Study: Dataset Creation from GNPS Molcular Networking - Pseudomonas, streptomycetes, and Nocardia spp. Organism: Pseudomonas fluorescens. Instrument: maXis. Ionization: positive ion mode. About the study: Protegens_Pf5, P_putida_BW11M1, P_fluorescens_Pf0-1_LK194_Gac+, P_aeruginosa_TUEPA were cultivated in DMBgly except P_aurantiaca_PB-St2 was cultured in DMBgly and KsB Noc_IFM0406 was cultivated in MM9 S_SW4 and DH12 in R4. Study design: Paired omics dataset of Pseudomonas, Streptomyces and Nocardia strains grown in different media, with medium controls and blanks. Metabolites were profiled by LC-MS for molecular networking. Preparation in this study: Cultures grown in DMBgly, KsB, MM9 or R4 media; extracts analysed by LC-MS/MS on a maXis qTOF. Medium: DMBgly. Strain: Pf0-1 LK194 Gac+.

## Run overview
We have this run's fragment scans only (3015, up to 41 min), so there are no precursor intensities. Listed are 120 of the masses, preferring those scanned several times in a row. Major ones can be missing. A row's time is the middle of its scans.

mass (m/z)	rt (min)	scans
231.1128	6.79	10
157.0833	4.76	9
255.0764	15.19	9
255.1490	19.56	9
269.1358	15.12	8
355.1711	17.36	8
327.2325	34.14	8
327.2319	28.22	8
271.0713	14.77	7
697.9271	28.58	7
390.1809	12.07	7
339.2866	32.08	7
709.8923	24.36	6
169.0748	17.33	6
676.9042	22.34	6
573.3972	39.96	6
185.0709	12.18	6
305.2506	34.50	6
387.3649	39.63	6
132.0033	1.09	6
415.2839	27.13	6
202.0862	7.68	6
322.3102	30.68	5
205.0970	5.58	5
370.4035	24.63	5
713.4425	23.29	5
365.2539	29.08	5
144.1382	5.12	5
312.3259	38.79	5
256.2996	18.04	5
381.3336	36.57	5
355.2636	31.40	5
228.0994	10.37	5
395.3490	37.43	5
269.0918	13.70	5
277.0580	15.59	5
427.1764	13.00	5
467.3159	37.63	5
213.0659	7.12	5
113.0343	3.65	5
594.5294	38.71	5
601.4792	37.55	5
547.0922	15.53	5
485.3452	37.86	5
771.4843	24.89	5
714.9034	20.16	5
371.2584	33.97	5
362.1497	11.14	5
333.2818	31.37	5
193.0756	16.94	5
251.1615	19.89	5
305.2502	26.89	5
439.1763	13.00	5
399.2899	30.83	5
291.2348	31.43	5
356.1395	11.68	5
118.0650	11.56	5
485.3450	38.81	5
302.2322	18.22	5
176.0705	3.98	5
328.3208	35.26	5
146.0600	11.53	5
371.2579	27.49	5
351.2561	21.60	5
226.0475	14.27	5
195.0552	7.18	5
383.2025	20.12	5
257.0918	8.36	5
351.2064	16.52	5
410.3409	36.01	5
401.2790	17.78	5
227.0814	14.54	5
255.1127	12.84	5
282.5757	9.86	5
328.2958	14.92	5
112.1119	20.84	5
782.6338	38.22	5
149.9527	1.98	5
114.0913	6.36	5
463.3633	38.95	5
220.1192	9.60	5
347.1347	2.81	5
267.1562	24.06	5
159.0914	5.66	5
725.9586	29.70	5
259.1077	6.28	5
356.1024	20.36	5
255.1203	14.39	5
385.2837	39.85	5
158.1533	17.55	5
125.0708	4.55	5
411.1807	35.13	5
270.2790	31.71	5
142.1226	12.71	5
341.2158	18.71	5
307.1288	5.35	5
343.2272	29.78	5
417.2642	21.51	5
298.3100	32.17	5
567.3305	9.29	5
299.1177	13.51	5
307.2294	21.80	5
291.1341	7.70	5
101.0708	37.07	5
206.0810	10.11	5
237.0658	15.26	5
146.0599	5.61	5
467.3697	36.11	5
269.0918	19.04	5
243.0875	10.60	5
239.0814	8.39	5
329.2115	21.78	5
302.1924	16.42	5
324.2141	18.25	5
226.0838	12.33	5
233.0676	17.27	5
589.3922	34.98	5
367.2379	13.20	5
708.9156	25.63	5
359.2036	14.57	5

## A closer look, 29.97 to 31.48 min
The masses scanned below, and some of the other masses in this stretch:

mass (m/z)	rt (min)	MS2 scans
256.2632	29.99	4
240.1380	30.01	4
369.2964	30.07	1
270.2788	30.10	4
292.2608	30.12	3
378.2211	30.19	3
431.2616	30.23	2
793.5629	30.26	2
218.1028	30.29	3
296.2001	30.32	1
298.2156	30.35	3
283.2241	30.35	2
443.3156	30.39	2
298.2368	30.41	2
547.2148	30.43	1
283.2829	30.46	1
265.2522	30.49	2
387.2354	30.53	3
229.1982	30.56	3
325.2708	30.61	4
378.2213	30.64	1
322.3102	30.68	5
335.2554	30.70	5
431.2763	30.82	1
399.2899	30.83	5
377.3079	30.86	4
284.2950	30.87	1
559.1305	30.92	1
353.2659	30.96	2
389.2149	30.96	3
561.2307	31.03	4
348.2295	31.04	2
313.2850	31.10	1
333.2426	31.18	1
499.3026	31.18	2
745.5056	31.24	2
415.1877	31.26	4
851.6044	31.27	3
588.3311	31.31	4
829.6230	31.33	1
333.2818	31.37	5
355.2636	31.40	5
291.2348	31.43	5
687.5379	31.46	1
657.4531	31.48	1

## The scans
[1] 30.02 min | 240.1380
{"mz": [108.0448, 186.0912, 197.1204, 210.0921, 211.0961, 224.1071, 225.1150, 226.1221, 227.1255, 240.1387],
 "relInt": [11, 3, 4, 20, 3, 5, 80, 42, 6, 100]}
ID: The ion is C16H18NO+.
Peak assignments:
- 240.1387 C16H18NO+ precursor
- 226.1221 C15H16NO+
- 225.1150 C15H15NO+•
- 224.1071 C15H14NO+
- 210.0921 C14H12NO+
- 108.0448 C6H6NO+

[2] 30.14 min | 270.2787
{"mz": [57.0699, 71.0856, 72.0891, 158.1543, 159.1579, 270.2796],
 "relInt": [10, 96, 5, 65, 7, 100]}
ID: C17H36NO+; most likely C17H35NO as [M+H]+. No structure assigned.
Structure candidates for C17H35NO [M+H]+, most likely first:
- N,N-bis(2-ethylhexyl)formamide, CCCCC(CC)CN(C=O)CC(CC)CCCC 17%
- N,N-dioctylformamide, CCCCCCCCN(C=O)CCCCCCCC 6%
- N-octylnonanamide, CCCCCCCCNC(=O)CCCCCCCC 4%
- none of these 73%
Peak assignments:
- 270.2796 C17H36NO+ precursor
- 158.1543 C9H20NO+
- 71.0856 C5H11+
- 57.0699 C4H9+

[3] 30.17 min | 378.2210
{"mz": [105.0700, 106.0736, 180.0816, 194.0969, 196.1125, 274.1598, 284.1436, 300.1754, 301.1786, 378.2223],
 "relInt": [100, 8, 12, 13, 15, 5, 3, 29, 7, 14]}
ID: C28H28N+; most likely C28H27N as [M+H]+. No structure assigned. Class: Benzene and substituted derivatives.
Structure candidates for C28H27N [M+H]+, most likely first:
- 4-(1-phenylethyl)-N-[4-(1-phenylethyl)phenyl]aniline, CC(c1ccccc1)c1ccc(Nc2ccc(C(C)c3ccccc3)cc2)cc1 30%
- 2-(1-phenylethyl)-N-[2-(1-phenylethyl)phenyl]aniline, CC(c1ccccc1)c1ccccc1Nc1ccccc1C(C)c1ccccc1 11%
- 3-(1-phenylethyl)-N-[3-(1-phenylethyl)phenyl]aniline, CC(c1ccccc1)c1cccc(Nc2cccc(C(C)c3ccccc3)c2)c1 6%
- none of these 53%
Peak assignments:
- 378.2223 C28H28N+ precursor
- 300.1754 C22H22N+
- 274.1598 C20H20N+
- 196.1125 C14H14N+
- 194.0969 C14H12N+
- 180.0816 C13H10N+
- 105.0700 C8H9+

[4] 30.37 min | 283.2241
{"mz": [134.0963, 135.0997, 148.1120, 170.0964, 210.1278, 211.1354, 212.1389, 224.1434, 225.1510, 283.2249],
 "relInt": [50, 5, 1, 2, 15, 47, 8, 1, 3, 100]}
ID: C20H28N+; most likely C20H27N as [M+H]+. No structure assigned. Class: Benzene and substituted derivatives. What was isolated is the M+1 isotope of that ion.

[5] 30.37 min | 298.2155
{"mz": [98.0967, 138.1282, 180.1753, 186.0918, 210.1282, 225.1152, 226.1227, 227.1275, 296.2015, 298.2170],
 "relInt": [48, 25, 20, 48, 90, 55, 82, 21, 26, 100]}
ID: C20H28NO+; most likely C20H27NO as [M+H]+. No structure assigned. Class: Benzene and substituted derivatives.
Peak assignments:
- 298.2170 C20H28NO+ precursor
- 226.1227 C15H16NO+
- 210.1282 C15H16N+
- 186.0918 C12H12NO+
- 180.1753 C12H22N+
- 138.1282 C9H16N+
- 98.0967 C6H12N+

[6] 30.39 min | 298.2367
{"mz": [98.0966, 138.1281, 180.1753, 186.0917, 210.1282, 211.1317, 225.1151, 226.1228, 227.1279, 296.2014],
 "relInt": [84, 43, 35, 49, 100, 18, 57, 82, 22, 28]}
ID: C17H32NO3+; most likely C17H31NO3 as [M+H]+. No structure assigned. Some main peaks are unassigned, so the spectrum may be mixed.

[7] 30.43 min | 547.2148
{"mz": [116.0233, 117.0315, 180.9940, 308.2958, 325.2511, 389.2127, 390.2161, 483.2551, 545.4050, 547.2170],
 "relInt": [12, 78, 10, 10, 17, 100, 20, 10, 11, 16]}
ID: C27H40NaO6S2+; most likely C27H40O6S2 as [M+Na]+. No structure assigned.
Structure candidates for C27H40O6S2 [M+Na]+, most likely first:
- diphenyl pentadecane-1,1-disulfonate, CCCCCCCCCCCCCCC(S(=O)(=O)Oc1ccccc1)S(=O)(=O)Oc1ccccc1 49%
- none of these 51%
Peak assignments:
- 547.2170 C27H40NaO6S2+ precursor
- 483.2551 C27H40NaO4S+
- 325.2511 C21H34NaO+
- 180.9940 C6H6NaO3S+
- 117.0315 C6H6NaO+
- 116.0233 C6H5NaO+•

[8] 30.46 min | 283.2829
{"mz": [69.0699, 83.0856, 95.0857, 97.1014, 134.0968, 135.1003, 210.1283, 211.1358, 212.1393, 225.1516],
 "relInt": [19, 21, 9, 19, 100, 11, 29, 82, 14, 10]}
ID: Low-mass fragments fit 83.0856 C6H11+, 69.0699 C5H9+. No confident formula. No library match.

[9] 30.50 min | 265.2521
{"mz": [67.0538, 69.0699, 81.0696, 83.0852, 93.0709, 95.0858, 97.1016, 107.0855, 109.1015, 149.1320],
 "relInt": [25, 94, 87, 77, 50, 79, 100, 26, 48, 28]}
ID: The ion is C18H33O+. Class: Fatty Acyls.
Peak assignments:
- 149.1320 C11H17+
- 109.1015 C8H13+
- 107.0855 C8H11+
- 97.1016 C7H13+
- 95.0858 C7H11+
- 93.0709 C7H9+
- 83.0852 C6H11+
- 81.0696 C6H9+
- 69.0699 C5H9+
- 67.0538 C5H7+

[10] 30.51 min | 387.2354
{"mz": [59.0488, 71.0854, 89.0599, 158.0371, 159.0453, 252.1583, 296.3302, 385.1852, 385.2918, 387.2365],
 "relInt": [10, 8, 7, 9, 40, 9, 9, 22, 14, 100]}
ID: Low-mass fragments fit 89.0599 C4H9O2+, 71.0854 C5H11+, 59.0488 C3H7O+. Often a marker: 89.0599 (polyethylene glycol unit); isomers are possible. No confident formula. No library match.

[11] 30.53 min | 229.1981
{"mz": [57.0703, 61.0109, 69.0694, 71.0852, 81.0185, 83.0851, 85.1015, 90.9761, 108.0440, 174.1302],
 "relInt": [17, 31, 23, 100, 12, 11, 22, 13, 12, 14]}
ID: Tentative composition C14H29S+.
Peak assignments:
- 85.1015 C6H13+
- 83.0851 C6H11+
- 71.0852 C5H11+
- 69.0694 C5H9+
- 61.0109 C2H5S+
- 57.0703 C4H9+

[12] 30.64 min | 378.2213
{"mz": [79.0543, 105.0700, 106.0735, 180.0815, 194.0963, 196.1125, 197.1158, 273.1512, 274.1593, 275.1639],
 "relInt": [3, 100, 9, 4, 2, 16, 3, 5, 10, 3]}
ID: C28H28N+; most likely C28H27N as [M+H]+. No structure assigned.
Structure candidates for C28H27N [M+H]+, most likely first:
- 4-(1-phenylethyl)-N-[4-(1-phenylethyl)phenyl]aniline, CC(c1ccccc1)c1ccc(Nc2ccc(C(C)c3ccccc3)cc2)cc1 16%
- 2-(1-phenylethyl)-N-[2-(1-phenylethyl)phenyl]aniline, CC(c1ccccc1)c1ccccc1Nc1ccccc1C(C)c1ccccc1 5%
- none of these 79%
Peak assignments:
- 274.1593 C20H20N+
- 196.1125 C14H14N+
- 105.0700 C8H9+

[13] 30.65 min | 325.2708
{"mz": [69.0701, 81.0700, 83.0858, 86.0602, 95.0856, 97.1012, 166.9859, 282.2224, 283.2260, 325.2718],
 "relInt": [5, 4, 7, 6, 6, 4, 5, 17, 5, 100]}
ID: Tentative composition C18H38NaO3+.

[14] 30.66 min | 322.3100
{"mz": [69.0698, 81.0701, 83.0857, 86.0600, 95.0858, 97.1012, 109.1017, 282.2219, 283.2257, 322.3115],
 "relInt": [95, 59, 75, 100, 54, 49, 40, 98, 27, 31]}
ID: [M+H]+ of C21H39NO; a weak lead is N-propan-2-yloctadeca-9,12-dienamide, CCCCCC=CCC=CCCCCCCCC(=O)NC(C)C or something close to it.
Structure candidates for C21H39NO [M+H]+, most likely first:
- N-propan-2-yloctadeca-9,12-dienamide, CCCCCC=CCC=CCCCCCCCC(=O)NC(C)C 29%
- N-propyloctadeca-9,12-dienamide, CCCCCC=CCC=CCCCCCCCC(=O)NCCC 4%
- none of these 67%
Peak assignments:
- 322.3115 C21H40NO+ precursor
- 109.1017 C8H13+
- 97.1012 C7H13+
- 95.0858 C7H11+
- 86.0600 C4H8NO+
- 83.0857 C6H11+
- 81.0701 C6H9+
- 69.0698 C5H9+

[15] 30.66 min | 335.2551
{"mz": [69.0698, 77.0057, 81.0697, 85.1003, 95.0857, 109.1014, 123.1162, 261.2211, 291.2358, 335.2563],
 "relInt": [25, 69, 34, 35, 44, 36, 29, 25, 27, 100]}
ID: Low-mass fragments fit 109.1014 C8H13+, 95.0857 C7H11+, 81.0697 C6H9+, 69.0698 C5H9+. No confident formula. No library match.

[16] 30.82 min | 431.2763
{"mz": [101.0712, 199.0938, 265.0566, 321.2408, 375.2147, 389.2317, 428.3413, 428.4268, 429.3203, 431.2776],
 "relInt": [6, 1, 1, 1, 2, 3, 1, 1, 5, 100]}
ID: Neutral losses: C3H6 to 389.2317, C4H8 to 375.2147. Low-mass fragments fit 101.0712 C4H9N2O+. No confident formula. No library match.

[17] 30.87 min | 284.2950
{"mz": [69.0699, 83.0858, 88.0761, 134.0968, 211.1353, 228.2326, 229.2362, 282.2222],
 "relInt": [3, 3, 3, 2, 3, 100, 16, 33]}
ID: C18H38NO+; most likely C18H37NO as [M+H]+. No structure assigned. Class: Fatty Acyls.
Peak assignments:
- 228.2326 C14H30NO+

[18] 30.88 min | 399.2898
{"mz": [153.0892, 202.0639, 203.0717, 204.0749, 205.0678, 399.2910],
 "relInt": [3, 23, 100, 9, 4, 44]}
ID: Ranked ion formulas (unconfirmed): C21H44NaO3S+, score 0.09. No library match.

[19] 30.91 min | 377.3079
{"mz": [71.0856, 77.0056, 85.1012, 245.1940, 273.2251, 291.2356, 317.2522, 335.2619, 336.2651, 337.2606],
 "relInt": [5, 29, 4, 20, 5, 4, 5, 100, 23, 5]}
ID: Neutral losses: C3H6 to 335.2619. Ranked ion formulas (unconfirmed): C21H45O3S+, score 0.82. Top candidate: [M+H]+ of C21H44O3S. Assuming C21H45O3S+: assigned product ions: 335.2619 C18H39O3S+, 317.2522 C18H37O2S+, 273.2251 C16H33OS+, 245.1940 C14H29OS+, 77.0056 C2H5OS+, 71.0856 C5H11+. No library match.

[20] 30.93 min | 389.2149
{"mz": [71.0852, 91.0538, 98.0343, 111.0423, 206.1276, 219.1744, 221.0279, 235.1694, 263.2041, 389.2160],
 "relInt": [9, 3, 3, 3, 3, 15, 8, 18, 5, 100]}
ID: Low-mass fragments fit 98.0343 C3H4N3O+, 91.0538 C7H7+, 71.0852 C5H11+. Often a marker: 91.0538 (benzyl or tropylium); isomers are possible. No confident formula. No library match.

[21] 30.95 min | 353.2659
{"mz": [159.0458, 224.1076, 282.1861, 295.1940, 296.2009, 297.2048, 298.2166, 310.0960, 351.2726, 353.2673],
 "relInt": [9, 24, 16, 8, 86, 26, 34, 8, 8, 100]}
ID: Tentative composition C19H38NaO4+. The call may need more than this one scan. Some main peaks are unassigned, so the spectrum may be mixed.

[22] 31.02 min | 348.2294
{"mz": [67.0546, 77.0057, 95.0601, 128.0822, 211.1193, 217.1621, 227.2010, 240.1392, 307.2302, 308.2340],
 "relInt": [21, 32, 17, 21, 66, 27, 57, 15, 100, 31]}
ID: Low-mass fragments fit 128.0822 C5H10N3O+, 95.0601 C5H7N2+, 67.0546 C5H7+. No confident formula. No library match.

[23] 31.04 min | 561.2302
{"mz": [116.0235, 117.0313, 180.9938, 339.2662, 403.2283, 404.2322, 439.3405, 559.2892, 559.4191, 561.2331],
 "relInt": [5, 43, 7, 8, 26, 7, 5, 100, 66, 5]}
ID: C28H42NaO6S2+; most likely C28H42O6S2 as [M+Na]+. No structure assigned. Some main peaks are unassigned, so the spectrum may be mixed.

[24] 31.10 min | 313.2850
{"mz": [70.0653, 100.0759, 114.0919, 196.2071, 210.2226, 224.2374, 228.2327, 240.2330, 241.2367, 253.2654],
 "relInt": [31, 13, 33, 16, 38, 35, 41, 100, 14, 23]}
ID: Neutral losses: C2H4O2 to 253.2654. Low-mass fragments fit 114.0919 C6H12NO+, 100.0759 C5H10NO+, 70.0653 C4H8N+. Often a marker: 70.0653 (proline immonium); isomers are possible. Ranked ion formulas (unconfirmed): C18H37N2O2+, score 0.35. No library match.

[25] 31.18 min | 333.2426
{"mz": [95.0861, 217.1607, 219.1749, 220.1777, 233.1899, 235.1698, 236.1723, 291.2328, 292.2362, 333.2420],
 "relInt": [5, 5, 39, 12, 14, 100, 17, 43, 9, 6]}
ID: The ion is C21H33O3+.
Peak assignments:
- 333.2420 C21H33O3+ precursor
- 291.2328 C19H31O2+
- 235.1698 C15H23O2+
- 233.1899 C16H25O+
- 219.1749 C15H23O+
- 95.0861 C7H11+

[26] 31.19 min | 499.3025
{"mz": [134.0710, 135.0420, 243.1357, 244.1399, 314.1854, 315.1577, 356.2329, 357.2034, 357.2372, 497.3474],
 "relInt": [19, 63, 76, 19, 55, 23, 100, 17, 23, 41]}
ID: Low-mass fragments fit 134.0710 C7H8N3+. No confident formula. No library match.

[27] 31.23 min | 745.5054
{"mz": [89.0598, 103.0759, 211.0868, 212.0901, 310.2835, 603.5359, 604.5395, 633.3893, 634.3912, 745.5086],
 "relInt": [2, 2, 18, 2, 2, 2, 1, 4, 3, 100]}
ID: Low-mass fragments fit 103.0759 C5H11O2+, 89.0598 C4H9O2+. No confident formula. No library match.

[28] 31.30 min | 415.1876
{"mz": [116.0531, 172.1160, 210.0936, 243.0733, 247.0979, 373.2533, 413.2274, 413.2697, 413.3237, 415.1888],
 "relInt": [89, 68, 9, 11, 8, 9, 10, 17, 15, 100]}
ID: No confident formula. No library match.

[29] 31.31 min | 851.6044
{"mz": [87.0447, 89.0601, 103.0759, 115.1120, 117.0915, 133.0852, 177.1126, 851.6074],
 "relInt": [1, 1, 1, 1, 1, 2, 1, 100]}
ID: C43H88NaO14+; most likely C43H88O14 as [M+Na]+. No structure assigned. Class: Organooxygen compounds. Another ion of the same compound would help confirm this.
Peak assignments:
- 851.6074 C43H88NaO14+ precursor
- 177.1126 C8H17O4+
- 133.0852 C6H13O3+
- 117.0915 C6H13O2+
- 115.1120 C7H15O+
- 103.0759 C5H11O2+
- 89.0601 C4H9O2+
- 87.0447 C4H7O2+

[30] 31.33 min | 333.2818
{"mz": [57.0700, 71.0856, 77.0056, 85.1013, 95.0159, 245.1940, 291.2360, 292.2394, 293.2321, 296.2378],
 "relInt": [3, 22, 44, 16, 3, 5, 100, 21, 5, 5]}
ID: Neutral losses: C3H6 to 291.2360. Low-mass fragments fit 85.1013 C6H13+, 71.0856 C5H11+. Ranked ion formulas (unconfirmed): C19H41O2S+, score 0.19. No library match.

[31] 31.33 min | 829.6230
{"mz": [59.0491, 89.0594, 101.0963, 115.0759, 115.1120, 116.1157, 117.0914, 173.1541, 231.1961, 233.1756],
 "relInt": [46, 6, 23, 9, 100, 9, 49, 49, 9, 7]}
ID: Elutes with scan 29, and together they fit one molecule, C43H88O14, as [M+Na]+ there and [M+H]+ here. So this ion is probably C43H89O14+.
Peak assignments:
- 233.1756 C12H25O4+
- 231.1961 C13H27O3+
- 173.1541 C10H21O2+
- 117.0914 C6H13O2+
- 115.1120 C7H15O+
- 115.0759 C6H11O2+
- 101.0963 C6H13O+
- 89.0594 C4H9O2+
- 59.0491 C3H7O+

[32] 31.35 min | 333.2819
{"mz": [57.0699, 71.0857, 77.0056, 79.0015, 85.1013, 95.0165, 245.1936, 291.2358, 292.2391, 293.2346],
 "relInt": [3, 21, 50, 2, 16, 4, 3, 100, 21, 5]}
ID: Neutral losses: C3H6 to 291.2358. Low-mass fragments fit 85.1013 C6H13+, 71.0857 C5H11+. Ranked ion formulas (unconfirmed): C19H41O2S+, score 0.12. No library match.

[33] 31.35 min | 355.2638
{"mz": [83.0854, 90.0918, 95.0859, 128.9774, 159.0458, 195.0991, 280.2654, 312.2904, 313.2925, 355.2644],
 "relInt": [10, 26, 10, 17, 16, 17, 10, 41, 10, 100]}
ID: Low-mass fragments fit 95.0859 C7H11+, 90.0918 C4H12NO+, 83.0854 C6H11+. No confident formula. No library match.

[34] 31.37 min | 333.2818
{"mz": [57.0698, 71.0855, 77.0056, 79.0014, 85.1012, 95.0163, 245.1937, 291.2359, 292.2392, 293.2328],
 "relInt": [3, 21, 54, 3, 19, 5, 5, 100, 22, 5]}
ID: Neutral losses: C3H6 to 291.2359. Low-mass fragments fit 85.1012 C6H13+, 71.0855 C5H11+. Ranked ion formulas (unconfirmed): C19H41O2S+, score 0.11. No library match.

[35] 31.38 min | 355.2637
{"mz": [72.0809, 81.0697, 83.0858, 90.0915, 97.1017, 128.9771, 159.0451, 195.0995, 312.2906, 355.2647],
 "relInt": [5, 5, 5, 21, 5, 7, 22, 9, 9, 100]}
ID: Tentative composition C24H35O2+. The call may need more than this one scan.

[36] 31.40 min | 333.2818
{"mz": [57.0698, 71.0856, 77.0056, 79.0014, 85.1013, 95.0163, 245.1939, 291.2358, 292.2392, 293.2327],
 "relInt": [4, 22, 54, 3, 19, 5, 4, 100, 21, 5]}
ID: Neutral losses: C3H6 to 291.2358. Low-mass fragments fit 85.1013 C6H13+, 71.0856 C5H11+. Ranked ion formulas (unconfirmed): C19H41O2S+, score 0.11. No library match.

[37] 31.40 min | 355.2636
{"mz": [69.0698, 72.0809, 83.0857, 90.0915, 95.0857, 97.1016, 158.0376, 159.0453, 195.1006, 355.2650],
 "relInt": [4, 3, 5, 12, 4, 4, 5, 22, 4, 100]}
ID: Tentative composition C24H35O2+. The call may need more than this one scan.
Structure candidates for C24H34O2 [M+H]+, most likely first:
- CC(C)=CCC(C)=CCC(C)=CCCC1(C)CCc2cc(O)ccc2O1 13%
- none of these 87%
Peak assignments:
- 355.2650 C24H35O2+ precursor
- 159.0453 C10H7O2+
- 97.1016 C7H13+
- 95.0857 C7H11+
- 83.0857 C6H11+
- 69.0698 C5H9+

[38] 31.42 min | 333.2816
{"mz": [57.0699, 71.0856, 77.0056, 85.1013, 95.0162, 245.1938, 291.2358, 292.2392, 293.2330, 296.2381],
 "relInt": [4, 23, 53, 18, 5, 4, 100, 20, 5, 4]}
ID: Neutral losses: C3H6 to 291.2358. Low-mass fragments fit 85.1013 C6H13+, 71.0856 C5H11+. Ranked ion formulas (unconfirmed): C19H41O2S+, score 0.12. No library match.

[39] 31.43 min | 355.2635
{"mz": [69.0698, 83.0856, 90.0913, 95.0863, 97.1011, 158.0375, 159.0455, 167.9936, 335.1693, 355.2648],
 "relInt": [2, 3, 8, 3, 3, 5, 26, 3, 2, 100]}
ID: Tentative composition C24H35O2+. The call may need more than this one scan.

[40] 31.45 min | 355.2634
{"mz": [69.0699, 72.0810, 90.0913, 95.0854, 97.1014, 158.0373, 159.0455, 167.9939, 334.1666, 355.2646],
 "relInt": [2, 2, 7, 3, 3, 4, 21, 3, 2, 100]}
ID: Tentative composition C24H35O2+. The call may need more than this one scan.

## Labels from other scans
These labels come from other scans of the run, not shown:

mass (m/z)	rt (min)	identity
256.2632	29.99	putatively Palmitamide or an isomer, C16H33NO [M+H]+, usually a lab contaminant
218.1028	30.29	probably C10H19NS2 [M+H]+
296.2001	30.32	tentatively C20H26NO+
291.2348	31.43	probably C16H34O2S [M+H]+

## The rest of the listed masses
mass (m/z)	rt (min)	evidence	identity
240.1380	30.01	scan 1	C16H18NO+
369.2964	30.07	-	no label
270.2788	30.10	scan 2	probably C17H35NO [M+H]+
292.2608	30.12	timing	probably [M+Na]+ of the molecule that gives 270.2788 (C17H35NO)
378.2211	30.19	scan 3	probably C28H27N [M+H]+
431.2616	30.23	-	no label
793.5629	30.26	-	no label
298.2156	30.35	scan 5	probably C20H27NO [M+H]+
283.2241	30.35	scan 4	perhaps an isotope peak of C20H28N+
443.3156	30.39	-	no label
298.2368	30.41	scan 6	probably C17H31NO3 [M+H]+ (the spectrum may be mixed)
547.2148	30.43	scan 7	probably C27H40O6S2 [M+Na]+
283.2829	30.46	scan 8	no label
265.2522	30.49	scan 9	C18H33O+
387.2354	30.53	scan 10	no label
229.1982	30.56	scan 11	tentatively C14H29S+
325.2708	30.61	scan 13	tentatively C18H38NaO3+
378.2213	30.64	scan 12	probably C28H27N [M+H]+
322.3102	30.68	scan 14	tentatively N-propan-2-yloctadeca-9,12-dienamide or an isomer, C21H39NO [M+H]+
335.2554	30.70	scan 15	no label
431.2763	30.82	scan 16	no label
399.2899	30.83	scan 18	no label
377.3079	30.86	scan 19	no label
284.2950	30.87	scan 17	probably C18H37NO [M+H]+
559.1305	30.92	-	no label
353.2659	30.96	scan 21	tentatively C19H38NaO4+ (the spectrum may be mixed)
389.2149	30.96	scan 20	no label
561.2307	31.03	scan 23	probably C28H42O6S2 [M+Na]+ (the spectrum may be mixed)
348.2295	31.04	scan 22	no label
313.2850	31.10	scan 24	no label
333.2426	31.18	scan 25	C21H33O3+
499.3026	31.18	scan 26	no label
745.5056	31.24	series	likely a PEG-type polymer or detergent, in a series with steps of C2H4O
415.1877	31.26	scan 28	no label
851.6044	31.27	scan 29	probably C43H88O14 [M+Na]+
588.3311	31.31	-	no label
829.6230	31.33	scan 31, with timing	probably [M+H]+ of the molecule that gives 851.6044 (C43H88O14)
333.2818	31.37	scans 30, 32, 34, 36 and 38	no label
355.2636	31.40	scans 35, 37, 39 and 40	tentatively C24H35O2+
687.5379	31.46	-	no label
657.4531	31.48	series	likely a PEG-type polymer or detergent, in a series with steps of C2H4O

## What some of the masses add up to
- At 30.10 min, 2 masses probably come from one molecule, C17H35NO: 270.2788 [M+H]+ and 292.2608 [M+Na]+.
- At 31.27 min, 2 masses probably come from one molecule, C43H88O14: 851.6044 [M+Na]+ and 829.6230 [M+H]+.